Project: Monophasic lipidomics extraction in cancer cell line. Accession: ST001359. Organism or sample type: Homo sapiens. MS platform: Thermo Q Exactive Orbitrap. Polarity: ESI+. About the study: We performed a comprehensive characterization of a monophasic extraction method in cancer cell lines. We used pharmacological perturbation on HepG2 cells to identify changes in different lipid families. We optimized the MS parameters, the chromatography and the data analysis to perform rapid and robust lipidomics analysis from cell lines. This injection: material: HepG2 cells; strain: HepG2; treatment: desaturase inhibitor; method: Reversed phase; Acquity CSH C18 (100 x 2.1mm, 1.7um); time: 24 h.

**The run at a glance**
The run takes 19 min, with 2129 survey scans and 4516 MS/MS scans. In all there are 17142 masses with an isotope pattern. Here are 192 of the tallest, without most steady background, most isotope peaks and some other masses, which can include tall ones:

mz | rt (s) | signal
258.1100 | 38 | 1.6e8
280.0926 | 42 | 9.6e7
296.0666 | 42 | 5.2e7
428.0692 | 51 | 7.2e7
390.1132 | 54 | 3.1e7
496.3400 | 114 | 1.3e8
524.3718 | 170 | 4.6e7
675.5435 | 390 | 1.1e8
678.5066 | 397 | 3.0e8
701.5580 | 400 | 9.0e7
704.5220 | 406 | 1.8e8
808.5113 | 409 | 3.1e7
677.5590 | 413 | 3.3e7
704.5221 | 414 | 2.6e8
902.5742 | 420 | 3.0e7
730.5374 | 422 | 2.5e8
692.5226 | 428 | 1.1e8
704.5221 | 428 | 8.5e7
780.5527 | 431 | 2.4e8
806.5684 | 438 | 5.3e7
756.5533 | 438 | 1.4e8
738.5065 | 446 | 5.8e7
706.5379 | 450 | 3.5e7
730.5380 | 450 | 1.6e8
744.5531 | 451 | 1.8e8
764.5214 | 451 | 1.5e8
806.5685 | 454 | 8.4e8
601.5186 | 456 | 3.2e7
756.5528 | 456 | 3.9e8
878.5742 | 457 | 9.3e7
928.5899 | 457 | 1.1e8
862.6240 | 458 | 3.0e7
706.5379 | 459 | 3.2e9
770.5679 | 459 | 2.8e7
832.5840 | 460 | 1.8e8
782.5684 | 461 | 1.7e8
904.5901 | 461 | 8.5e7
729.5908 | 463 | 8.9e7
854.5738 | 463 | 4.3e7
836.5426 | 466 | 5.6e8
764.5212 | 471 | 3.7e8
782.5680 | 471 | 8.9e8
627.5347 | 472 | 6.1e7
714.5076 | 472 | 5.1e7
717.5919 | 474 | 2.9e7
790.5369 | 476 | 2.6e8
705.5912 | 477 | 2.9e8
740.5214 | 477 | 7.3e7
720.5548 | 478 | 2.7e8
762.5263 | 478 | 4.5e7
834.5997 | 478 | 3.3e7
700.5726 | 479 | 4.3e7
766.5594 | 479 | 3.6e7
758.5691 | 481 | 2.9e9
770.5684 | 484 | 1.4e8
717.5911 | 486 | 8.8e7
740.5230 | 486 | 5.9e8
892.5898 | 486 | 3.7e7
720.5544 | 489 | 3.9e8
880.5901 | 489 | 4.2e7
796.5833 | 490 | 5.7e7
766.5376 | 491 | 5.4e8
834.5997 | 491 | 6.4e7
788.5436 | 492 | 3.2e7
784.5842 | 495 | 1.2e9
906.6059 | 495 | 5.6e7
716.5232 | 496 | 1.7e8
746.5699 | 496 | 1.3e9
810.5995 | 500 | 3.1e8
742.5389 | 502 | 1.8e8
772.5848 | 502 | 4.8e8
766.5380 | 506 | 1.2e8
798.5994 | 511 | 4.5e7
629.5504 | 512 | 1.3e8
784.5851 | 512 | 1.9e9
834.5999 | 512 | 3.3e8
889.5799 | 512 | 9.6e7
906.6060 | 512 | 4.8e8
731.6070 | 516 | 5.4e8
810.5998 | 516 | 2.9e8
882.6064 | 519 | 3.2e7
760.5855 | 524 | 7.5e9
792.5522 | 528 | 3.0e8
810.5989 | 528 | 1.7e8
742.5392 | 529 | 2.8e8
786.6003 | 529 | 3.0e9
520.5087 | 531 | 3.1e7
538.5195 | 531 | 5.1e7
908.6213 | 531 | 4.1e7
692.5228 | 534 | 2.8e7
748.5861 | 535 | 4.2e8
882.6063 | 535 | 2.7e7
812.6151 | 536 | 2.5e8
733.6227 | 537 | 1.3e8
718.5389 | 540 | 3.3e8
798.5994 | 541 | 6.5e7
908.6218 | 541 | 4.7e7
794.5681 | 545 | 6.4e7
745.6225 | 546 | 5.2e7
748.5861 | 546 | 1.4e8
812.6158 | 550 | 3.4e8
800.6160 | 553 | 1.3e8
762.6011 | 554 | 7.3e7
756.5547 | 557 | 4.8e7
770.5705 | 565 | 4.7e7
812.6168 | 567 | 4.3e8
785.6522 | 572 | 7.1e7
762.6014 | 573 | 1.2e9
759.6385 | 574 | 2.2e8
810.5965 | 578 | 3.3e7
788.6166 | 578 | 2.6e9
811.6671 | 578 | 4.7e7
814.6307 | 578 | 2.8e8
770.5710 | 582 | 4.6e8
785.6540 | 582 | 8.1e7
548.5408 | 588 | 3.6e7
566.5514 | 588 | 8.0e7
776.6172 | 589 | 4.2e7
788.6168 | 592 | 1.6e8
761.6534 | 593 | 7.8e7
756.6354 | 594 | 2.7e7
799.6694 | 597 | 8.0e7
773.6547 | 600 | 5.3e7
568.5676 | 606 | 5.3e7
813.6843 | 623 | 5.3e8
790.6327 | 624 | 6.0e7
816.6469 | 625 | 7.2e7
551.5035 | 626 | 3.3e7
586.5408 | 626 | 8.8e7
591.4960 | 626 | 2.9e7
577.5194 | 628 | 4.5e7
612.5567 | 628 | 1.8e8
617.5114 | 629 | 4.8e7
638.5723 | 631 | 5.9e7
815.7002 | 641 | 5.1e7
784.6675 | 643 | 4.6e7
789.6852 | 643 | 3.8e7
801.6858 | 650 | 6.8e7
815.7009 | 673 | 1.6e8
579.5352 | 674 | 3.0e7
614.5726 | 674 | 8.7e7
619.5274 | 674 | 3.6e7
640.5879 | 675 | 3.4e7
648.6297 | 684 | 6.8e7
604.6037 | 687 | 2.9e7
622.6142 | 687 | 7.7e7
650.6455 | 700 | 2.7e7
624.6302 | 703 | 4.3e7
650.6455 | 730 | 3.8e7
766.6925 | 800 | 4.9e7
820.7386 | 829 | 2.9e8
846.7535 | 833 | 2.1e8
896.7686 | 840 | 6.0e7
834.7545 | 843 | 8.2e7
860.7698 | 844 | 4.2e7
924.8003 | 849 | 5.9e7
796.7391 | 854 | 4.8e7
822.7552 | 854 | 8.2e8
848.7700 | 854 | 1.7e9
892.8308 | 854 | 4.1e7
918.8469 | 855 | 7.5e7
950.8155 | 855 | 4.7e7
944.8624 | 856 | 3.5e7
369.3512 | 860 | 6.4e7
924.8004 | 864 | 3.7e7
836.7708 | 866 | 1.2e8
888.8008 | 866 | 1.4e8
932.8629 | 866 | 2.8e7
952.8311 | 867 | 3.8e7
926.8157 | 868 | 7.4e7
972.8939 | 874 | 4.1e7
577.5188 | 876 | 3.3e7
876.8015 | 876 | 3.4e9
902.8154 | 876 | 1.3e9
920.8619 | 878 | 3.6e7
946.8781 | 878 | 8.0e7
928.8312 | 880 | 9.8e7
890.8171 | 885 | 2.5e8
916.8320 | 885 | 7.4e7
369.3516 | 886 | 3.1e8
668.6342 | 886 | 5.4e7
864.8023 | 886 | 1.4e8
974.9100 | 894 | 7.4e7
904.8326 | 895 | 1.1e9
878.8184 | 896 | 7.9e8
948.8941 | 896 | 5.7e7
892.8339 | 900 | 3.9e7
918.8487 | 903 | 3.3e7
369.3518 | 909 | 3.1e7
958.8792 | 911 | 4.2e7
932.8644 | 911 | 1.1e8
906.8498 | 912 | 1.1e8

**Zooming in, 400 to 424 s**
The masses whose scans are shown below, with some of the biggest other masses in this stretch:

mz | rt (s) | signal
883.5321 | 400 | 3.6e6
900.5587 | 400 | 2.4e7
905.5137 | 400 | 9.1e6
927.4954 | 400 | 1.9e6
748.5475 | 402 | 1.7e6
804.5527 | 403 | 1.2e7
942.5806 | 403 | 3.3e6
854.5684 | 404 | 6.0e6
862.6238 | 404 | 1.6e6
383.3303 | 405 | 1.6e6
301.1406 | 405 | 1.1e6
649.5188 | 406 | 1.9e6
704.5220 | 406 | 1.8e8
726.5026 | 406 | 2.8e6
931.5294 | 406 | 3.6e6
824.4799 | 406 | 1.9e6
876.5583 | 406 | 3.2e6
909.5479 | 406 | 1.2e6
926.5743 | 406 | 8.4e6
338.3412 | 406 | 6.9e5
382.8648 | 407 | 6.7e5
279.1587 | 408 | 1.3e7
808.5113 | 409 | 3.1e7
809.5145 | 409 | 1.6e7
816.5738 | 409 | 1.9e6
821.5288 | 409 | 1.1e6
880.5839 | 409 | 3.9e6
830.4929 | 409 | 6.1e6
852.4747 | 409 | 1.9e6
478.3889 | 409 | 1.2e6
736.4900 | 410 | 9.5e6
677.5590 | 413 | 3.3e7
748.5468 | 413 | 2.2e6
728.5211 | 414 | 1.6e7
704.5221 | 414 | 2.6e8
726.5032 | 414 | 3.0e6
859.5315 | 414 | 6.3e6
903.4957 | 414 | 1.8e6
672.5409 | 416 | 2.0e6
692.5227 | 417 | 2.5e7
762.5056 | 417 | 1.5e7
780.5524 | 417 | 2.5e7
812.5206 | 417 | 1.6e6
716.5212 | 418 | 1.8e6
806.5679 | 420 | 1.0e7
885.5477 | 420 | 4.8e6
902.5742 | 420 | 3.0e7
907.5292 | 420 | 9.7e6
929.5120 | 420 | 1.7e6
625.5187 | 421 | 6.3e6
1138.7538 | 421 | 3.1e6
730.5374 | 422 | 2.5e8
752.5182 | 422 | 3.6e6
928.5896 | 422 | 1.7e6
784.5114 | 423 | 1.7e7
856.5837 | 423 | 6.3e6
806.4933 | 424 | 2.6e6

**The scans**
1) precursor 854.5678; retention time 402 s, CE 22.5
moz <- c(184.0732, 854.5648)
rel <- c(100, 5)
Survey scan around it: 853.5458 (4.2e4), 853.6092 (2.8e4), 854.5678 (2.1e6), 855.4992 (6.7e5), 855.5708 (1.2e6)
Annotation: A weak lead: PC 42:9;O, C50H82NO9P, [M+H-H2O]+. Estimated probability 0.68.
Annotated peaks:
184.0732 C5H15NO4P+
854.5648 C50H81NO8P+ precursor

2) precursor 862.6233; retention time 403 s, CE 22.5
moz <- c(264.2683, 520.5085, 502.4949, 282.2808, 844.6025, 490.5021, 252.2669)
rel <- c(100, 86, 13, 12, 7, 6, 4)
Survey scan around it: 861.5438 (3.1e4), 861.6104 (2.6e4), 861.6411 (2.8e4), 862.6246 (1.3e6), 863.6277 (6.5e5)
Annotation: C46H87NO13, [M+H]+: Hex2Cer 18:1;O2/16:0 or an isomer (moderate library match). Belongs to dihexosylceramide.
Annotated peaks:
264.2683 C18H34N+
520.5085 C34H66NO2+

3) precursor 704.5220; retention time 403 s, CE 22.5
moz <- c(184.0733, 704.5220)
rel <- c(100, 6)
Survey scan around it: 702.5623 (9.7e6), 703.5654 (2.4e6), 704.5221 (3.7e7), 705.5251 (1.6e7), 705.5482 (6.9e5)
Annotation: Ion C38H75NO8P+, likely [M+H]+ of C38H74NO8P; structure open. Estimated probability 1.00. Class: Glycerophospholipids.
Annotated peaks:
184.0733 C5H15NO4P+
704.5220 C38H75NO8P+ precursor

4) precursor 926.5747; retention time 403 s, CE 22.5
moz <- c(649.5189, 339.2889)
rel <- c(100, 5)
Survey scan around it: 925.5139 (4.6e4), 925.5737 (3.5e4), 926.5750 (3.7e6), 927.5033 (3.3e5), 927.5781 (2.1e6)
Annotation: Level 3: PI 40:7 | C49H81O13P | [M+NH4]+.
Annotated peaks:
339.2889 C21H39O3+

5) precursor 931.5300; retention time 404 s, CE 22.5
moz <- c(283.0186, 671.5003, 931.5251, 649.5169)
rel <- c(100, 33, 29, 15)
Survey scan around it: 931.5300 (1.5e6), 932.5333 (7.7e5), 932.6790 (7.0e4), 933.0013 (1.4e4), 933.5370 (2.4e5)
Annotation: Appears at about the same time as scan 4, and the two masses fit one molecule, C49H81O13P, as [M+NH4]+ there and [M+Na]+ here. So this ion is probably C49H81NaO13P+.
Annotated peaks:
283.0186 C6H13NaO9P+
931.5251 C49H81NaO13P+ precursor

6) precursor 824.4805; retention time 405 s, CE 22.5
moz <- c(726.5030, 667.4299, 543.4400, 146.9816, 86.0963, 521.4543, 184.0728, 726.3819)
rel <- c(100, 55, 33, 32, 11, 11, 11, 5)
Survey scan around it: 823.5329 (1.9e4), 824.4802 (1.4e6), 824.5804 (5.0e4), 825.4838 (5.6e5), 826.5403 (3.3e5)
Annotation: Losses from the precursor: H3PO4 to 726.5030. By mass alone: 86.0963 C5H12N+. Formula: undetermined. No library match.

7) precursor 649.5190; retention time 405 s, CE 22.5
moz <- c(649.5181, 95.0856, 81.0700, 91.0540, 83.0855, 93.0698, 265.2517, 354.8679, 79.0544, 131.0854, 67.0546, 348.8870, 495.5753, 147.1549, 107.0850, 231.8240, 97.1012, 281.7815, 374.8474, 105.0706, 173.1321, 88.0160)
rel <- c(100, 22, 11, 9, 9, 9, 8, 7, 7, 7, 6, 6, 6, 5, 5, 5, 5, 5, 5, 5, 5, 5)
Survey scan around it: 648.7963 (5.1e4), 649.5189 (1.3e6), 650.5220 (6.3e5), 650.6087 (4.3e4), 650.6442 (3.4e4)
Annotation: Appears at about the same time as scan 4, which has this ion among its fragments, so it may be a piece broken off in the ion source. Without that clue: Ion C43H69O4+, likely [M+H-H2O]+ of C43H70O5; structure open. Estimated probability 0.82. Class: Glycerolipids. A better scan would help confirm this.
Annotated peaks:
67.0546 C5H7+
79.0544 C6H7+
81.0700 C6H9+
83.0855 C6H11+
91.0540 C7H7+
93.0698 C7H9+
95.0856 C7H11+
97.1012 C7H13+
105.0706 C8H9+
107.0850 C8H11+
131.0854 C10H11+
173.1321 C13H17+
265.2517 C18H33O+
649.5181 C43H69O4+ precursor

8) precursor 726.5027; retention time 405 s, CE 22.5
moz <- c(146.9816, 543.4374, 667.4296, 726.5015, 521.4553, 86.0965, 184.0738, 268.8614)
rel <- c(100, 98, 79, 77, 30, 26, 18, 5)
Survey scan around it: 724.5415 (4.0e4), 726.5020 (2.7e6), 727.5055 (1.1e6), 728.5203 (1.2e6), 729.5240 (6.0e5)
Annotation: Appears at about the same time as scan 3, and the two masses fit one molecule, C38H74NO8P, as [M+H]+ there and [M+Na]+ here. Lipid PC 30:1 (C38H74NO8P, [M+Na]+); chains and positions are not fixed. Estimated probability 0.96.
Annotated peaks:
86.0965 C5H12N+
146.9816 C2H5NaO4P+
543.4374 C33H60NaO4+
667.4296 C35H65NaO8P+ loss of C3H9N
726.5015 C38H74NNaO8P+ precursor

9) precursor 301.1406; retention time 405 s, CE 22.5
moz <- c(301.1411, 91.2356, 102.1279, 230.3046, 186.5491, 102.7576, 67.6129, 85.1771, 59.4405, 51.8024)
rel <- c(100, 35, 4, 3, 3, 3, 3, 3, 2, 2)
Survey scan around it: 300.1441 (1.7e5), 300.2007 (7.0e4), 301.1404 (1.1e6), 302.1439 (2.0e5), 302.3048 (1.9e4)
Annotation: The ion is C16H22NaO4+. This ion alone may not settle the call.

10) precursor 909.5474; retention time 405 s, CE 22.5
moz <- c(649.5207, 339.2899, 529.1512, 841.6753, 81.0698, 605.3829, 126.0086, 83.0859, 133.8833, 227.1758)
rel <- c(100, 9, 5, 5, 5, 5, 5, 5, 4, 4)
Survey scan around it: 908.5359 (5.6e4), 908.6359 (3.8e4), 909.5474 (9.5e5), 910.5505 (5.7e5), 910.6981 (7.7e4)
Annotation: Elutes with scan 4, and together they fit one molecule, C49H81O13P, as [M+NH4]+ there and [M+H]+ here. A weak lead: PI 40:7, C49H81O13P, [M+H]+. Estimated probability 0.67.
Annotated peaks:
81.0698 C6H9+
83.0859 C6H11+
339.2899 C21H39O3+
605.3829 C31H58O9P+
649.5207 C43H69O4+

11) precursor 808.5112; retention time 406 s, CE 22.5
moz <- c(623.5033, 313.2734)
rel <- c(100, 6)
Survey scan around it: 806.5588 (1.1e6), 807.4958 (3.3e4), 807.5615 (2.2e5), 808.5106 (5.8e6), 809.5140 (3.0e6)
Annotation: [M+H]+ of PS 38:6, C44H74NO10P (rule-based lipid annotation). Sum composition; the individual chains are not resolved.
Annotated peaks:
313.2734 C19H37O3+

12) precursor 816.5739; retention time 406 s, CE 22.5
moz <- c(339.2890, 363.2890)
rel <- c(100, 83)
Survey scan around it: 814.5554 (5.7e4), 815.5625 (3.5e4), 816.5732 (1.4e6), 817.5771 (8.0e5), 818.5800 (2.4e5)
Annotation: Tentative composition C44H83NO10P+.
Annotated peaks:
339.2890 C21H39O3+
363.2890 C23H39O3+

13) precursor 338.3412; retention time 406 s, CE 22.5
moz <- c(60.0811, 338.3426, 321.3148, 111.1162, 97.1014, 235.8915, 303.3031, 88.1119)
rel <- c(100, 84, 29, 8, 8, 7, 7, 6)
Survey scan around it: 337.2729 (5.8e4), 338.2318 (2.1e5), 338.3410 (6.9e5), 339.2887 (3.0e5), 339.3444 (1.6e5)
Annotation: Ion C22H44NO+, likely [M+H]+ of C22H43NO; structure open. Estimated probability 0.70.
Annotated peaks:
60.0811 C3H10N+
88.1119 C5H14N+
97.1014 C7H13+
111.1162 C8H15+
303.3031 C22H39+ loss of H2O + NH3
321.3148 C22H41O+ loss of NH3
338.3426 C22H44NO+ precursor

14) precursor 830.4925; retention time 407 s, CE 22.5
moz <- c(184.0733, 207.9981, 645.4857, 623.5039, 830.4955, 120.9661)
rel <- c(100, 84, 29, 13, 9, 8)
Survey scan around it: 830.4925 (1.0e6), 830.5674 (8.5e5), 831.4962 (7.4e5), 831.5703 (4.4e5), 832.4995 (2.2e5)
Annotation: Appears at about the same time as scan 11, and the two masses fit one molecule, C44H74NO10P, as [M+H]+ there and [M+Na]+ here. The ion is then C44H74NNaO10P+.
Annotated peaks:
207.9981 C3H8NNaO6P+
830.4955 C44H74NNaO10P+ precursor

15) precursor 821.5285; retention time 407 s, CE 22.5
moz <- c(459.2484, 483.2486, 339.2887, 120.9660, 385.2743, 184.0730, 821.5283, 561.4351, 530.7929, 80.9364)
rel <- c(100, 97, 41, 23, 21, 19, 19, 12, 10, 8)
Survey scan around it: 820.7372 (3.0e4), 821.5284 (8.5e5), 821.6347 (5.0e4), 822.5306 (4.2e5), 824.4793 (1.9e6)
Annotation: Tentative composition C44H79NaO10P+.
Annotated peaks:
385.2743 C25H37O3+
821.5283 C44H79NaO10P+ precursor

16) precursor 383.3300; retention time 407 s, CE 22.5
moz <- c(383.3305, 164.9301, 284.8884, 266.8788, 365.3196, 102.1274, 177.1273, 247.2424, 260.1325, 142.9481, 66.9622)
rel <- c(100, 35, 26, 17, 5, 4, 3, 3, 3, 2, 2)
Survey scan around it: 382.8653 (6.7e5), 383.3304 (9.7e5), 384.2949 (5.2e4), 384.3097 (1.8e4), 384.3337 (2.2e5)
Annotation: Losses from the precursor: H2O to 365.3196. By mass alone: 102.1274 C6H16N+. Formula: undetermined. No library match.

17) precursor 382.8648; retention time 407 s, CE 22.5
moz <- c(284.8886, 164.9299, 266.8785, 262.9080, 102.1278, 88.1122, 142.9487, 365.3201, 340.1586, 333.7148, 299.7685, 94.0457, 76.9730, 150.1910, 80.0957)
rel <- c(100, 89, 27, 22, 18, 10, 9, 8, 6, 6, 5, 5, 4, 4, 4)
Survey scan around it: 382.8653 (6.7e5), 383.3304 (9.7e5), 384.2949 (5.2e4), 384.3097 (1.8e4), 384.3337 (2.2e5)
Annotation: Likely inorganic or metal-containing ion. Estimated probability 0.80. The spectrum may be mixed.

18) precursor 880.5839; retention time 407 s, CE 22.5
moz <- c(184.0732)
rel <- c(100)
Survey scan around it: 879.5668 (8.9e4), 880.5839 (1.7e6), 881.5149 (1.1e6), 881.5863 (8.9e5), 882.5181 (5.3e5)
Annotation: Level 3: PC 44:11 | C52H82NO8P | [M+H]+. Sum composition; the individual chains are not resolved.
Annotated peaks:
184.0732 C5H15NO4P+

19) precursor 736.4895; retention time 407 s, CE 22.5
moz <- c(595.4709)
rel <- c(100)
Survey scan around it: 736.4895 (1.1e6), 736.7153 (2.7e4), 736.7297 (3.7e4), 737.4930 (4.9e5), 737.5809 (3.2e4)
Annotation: phosphatidylethanolamine; PE 36:6; C41H70NO8P; [M+H]+.
Annotated peaks:
595.4709 C39H63O4+

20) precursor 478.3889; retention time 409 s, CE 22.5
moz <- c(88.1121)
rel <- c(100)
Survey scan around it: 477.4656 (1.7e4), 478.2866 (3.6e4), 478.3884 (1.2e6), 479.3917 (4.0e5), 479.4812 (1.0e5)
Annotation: The ion is C29H52NO4+. Estimated probability 0.97.
Annotated peaks:
88.1121 C5H14N+

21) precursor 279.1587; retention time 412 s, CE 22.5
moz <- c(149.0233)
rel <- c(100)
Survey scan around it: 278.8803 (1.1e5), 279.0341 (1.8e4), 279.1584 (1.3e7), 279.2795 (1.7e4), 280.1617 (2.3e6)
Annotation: Ion C16H23O4+, likely [M+H]+ of C16H22O4; structure open. Estimated probability 0.72. Class: Benzene and substituted derivatives.
Ranked candidates for C16H22O4 [M+H]+:
Dibutyl phthalate, CCCCOC(=O)c1ccccc1C(=O)OCCCC 0.44
Diisobutyl phthalate, CC(C)COC(=O)c1ccccc1C(=O)OCC(C)C 0.08
Butyl isobutyl phthalate, CCCCOC(=O)c1ccccc1C(=O)OCC(C)C 0.05
Octyl hydrogen phthalate, CCCCCCCCOC(=O)c1ccccc1C(=O)O 0.04
something else 0.39
Annotated peaks:
149.0233 C8H5O3+

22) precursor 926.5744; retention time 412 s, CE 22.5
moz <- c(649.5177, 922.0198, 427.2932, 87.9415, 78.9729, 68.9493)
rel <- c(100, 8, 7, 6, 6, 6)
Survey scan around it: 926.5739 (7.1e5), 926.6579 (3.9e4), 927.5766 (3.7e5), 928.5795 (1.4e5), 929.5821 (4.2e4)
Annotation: Level 3: PI 40:7 | C49H81O13P | [M+NH4]+.

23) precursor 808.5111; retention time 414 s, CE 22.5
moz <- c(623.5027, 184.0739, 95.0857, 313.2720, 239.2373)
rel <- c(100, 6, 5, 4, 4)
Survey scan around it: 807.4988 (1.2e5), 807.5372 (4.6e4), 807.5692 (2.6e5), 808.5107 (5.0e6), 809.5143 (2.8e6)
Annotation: Fragments are those of a phosphatidylserine. Mass fits PS 38:6, C44H74NO10P, as [M+H]+.
Annotated peaks:
95.0857 C7H11+
239.2373 C16H31O+
313.2720 C19H37O3+

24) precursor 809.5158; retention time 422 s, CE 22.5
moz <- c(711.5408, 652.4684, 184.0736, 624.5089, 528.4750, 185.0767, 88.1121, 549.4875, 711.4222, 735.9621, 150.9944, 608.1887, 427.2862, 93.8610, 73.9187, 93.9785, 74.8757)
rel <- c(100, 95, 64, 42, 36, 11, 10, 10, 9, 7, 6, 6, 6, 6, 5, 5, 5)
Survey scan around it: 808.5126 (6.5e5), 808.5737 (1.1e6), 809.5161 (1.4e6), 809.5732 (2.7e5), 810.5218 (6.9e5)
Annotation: The ion is C44H75NO10P+. Estimated probability 0.90. Class: Glycerophospholipids. What was isolated is the M+1 isotope of that ion.

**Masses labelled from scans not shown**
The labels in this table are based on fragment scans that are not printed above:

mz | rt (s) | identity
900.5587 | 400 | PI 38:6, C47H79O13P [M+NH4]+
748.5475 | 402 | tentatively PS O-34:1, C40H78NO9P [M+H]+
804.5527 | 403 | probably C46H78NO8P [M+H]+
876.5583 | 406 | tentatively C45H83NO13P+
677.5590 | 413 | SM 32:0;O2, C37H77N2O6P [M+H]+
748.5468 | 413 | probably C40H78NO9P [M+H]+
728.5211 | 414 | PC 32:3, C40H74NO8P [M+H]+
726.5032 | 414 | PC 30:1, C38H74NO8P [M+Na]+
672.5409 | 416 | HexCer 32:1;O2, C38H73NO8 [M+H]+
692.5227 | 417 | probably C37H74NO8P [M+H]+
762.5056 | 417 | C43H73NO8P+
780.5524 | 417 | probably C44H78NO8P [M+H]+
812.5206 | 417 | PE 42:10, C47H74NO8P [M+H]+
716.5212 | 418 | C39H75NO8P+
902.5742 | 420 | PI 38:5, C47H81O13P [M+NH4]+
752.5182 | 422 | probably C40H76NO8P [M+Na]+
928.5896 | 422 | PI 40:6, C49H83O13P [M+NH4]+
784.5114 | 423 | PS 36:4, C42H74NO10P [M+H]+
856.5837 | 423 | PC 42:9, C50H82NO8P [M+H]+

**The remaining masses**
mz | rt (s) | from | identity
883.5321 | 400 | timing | probably [M+H]+ of the molecule that gives 900.5587 (PI 38:6)
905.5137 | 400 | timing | probably [M+Na]+ of the molecule that gives 900.5587 (PI 38:6)
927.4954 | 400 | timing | probably [M+2Na-H]+ of the molecule that gives 900.5587 (PI 38:6)
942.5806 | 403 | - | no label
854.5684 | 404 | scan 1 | tentatively PC 42:9;O, C50H82NO9P [M+H-H2O]+
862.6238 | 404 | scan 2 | tentatively Hex2Cer 18:1;O2/16:0 or an isomer, C46H87NO13 [M+H]+
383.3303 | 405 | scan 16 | no label
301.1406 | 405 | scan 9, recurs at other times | probably C16H22NaO4+ (perhaps background, or a peak's tail)
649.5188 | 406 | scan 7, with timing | C43H69O4+, probably an in-source fragment of the molecule that gives 926.5743 (PI 40:7)
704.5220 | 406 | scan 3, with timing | probably [M+H]+ of the molecule that gives 726.5026 (PC 30:1)
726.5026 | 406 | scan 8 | PC 30:1, C38H74NO8P [M+Na]+
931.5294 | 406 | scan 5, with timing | probably [M+Na]+ of the molecule that gives 926.5743 (PI 40:7)
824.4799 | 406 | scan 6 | no label
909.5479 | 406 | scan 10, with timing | probably [M+H]+ of the molecule that gives 926.5743 (PI 40:7)
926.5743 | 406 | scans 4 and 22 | PI 40:7, C49H81O13P [M+NH4]+
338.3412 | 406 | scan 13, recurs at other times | probably C22H43NO [M+H]+ (perhaps background, or a peak's tail)
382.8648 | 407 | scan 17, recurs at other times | probably an inorganic or metal-containing ion (perhaps background, or a peak's tail)
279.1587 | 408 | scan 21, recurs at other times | probably C16H22O4 [M+H]+ (perhaps background, or a peak's tail)
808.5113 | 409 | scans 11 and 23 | PS 38:6, C44H74NO10P [M+H]+
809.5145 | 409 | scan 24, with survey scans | probably an isotope peak of 808.5113
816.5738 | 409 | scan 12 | tentatively C44H83NO10P+
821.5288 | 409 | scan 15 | tentatively C44H79NaO10P+
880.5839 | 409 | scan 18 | PC 44:11, C52H82NO8P [M+H]+
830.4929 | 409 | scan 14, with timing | probably [M+Na]+ of the molecule that gives 808.5113 (PS 38:6)
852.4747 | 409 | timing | probably [M+2Na-H]+ of the molecule that gives 808.5113 (PS 38:6)
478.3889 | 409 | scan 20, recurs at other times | C29H52NO4+ (perhaps background, or a peak's tail)
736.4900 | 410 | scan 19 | PE 36:6, C41H70NO8P [M+H]+
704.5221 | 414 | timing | probably [M+H]+ of the molecule that gives 726.5032 (PC 30:1)
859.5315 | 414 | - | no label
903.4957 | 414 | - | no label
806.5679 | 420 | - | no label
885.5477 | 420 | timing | probably [M+H]+ of the molecule that gives 902.5742 (PI 38:5)
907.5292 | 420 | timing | probably [M+Na]+ of the molecule that gives 902.5742 (PI 38:5)
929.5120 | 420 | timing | probably [M+2Na-H]+ of the molecule that gives 902.5742 (PI 38:5)
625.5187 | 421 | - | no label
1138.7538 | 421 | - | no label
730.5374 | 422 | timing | probably [M+H]+ of the molecule that gives 752.5182 (C40H76NO8P)
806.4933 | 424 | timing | probably [M+Na]+ of the molecule that gives 784.5114 (PS 36:4)

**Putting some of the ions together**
- At 400 s, 4 masses probably come from one molecule, PI 38:6 (C47H79O13P): 900.5587 [M+NH4]+, 883.5321 [M+H]+, 905.5137 [M+Na]+ and 927.4954 [M+2Na-H]+.
- At 406 s, 2 masses probably come from one molecule, PC 30:1 (C38H74NO8P): 726.5026 [M+Na]+ and 704.5220 [M+H]+.
- At 406 s, 4 masses probably come from one molecule, PI 40:7 (C49H81O13P): 926.5743 [M+NH4]+, 909.5479 [M+H]+, 931.5294 [M+Na]+ and 649.5188 fragment.
- At 409 s, 3 masses probably come from one molecule, PS 38:6 (C44H74NO10P): 808.5113 [M+H]+, 830.4929 [M+Na]+ and 852.4747 [M+2Na-H]+.
- At 414 s, 2 masses probably come from one molecule, PC 30:1 (C38H74NO8P): 726.5032 [M+Na]+ and 704.5221 [M+H]+.
- At 420 s, 4 masses probably come from one molecule, PI 38:5 (C47H81O13P): 902.5742 [M+NH4]+, 885.5477 [M+H]+, 907.5292 [M+Na]+ and 929.5120 [M+2Na-H]+.
- At 422 s, 2 masses probably come from one molecule, C40H76NO8P: 752.5182 [M+Na]+ and 730.5374 [M+H]+.
- At 423 s, 2 masses probably come from one molecule, PS 36:4 (C42H74NO10P): 784.5114 [M+H]+ and 806.4933 [M+Na]+.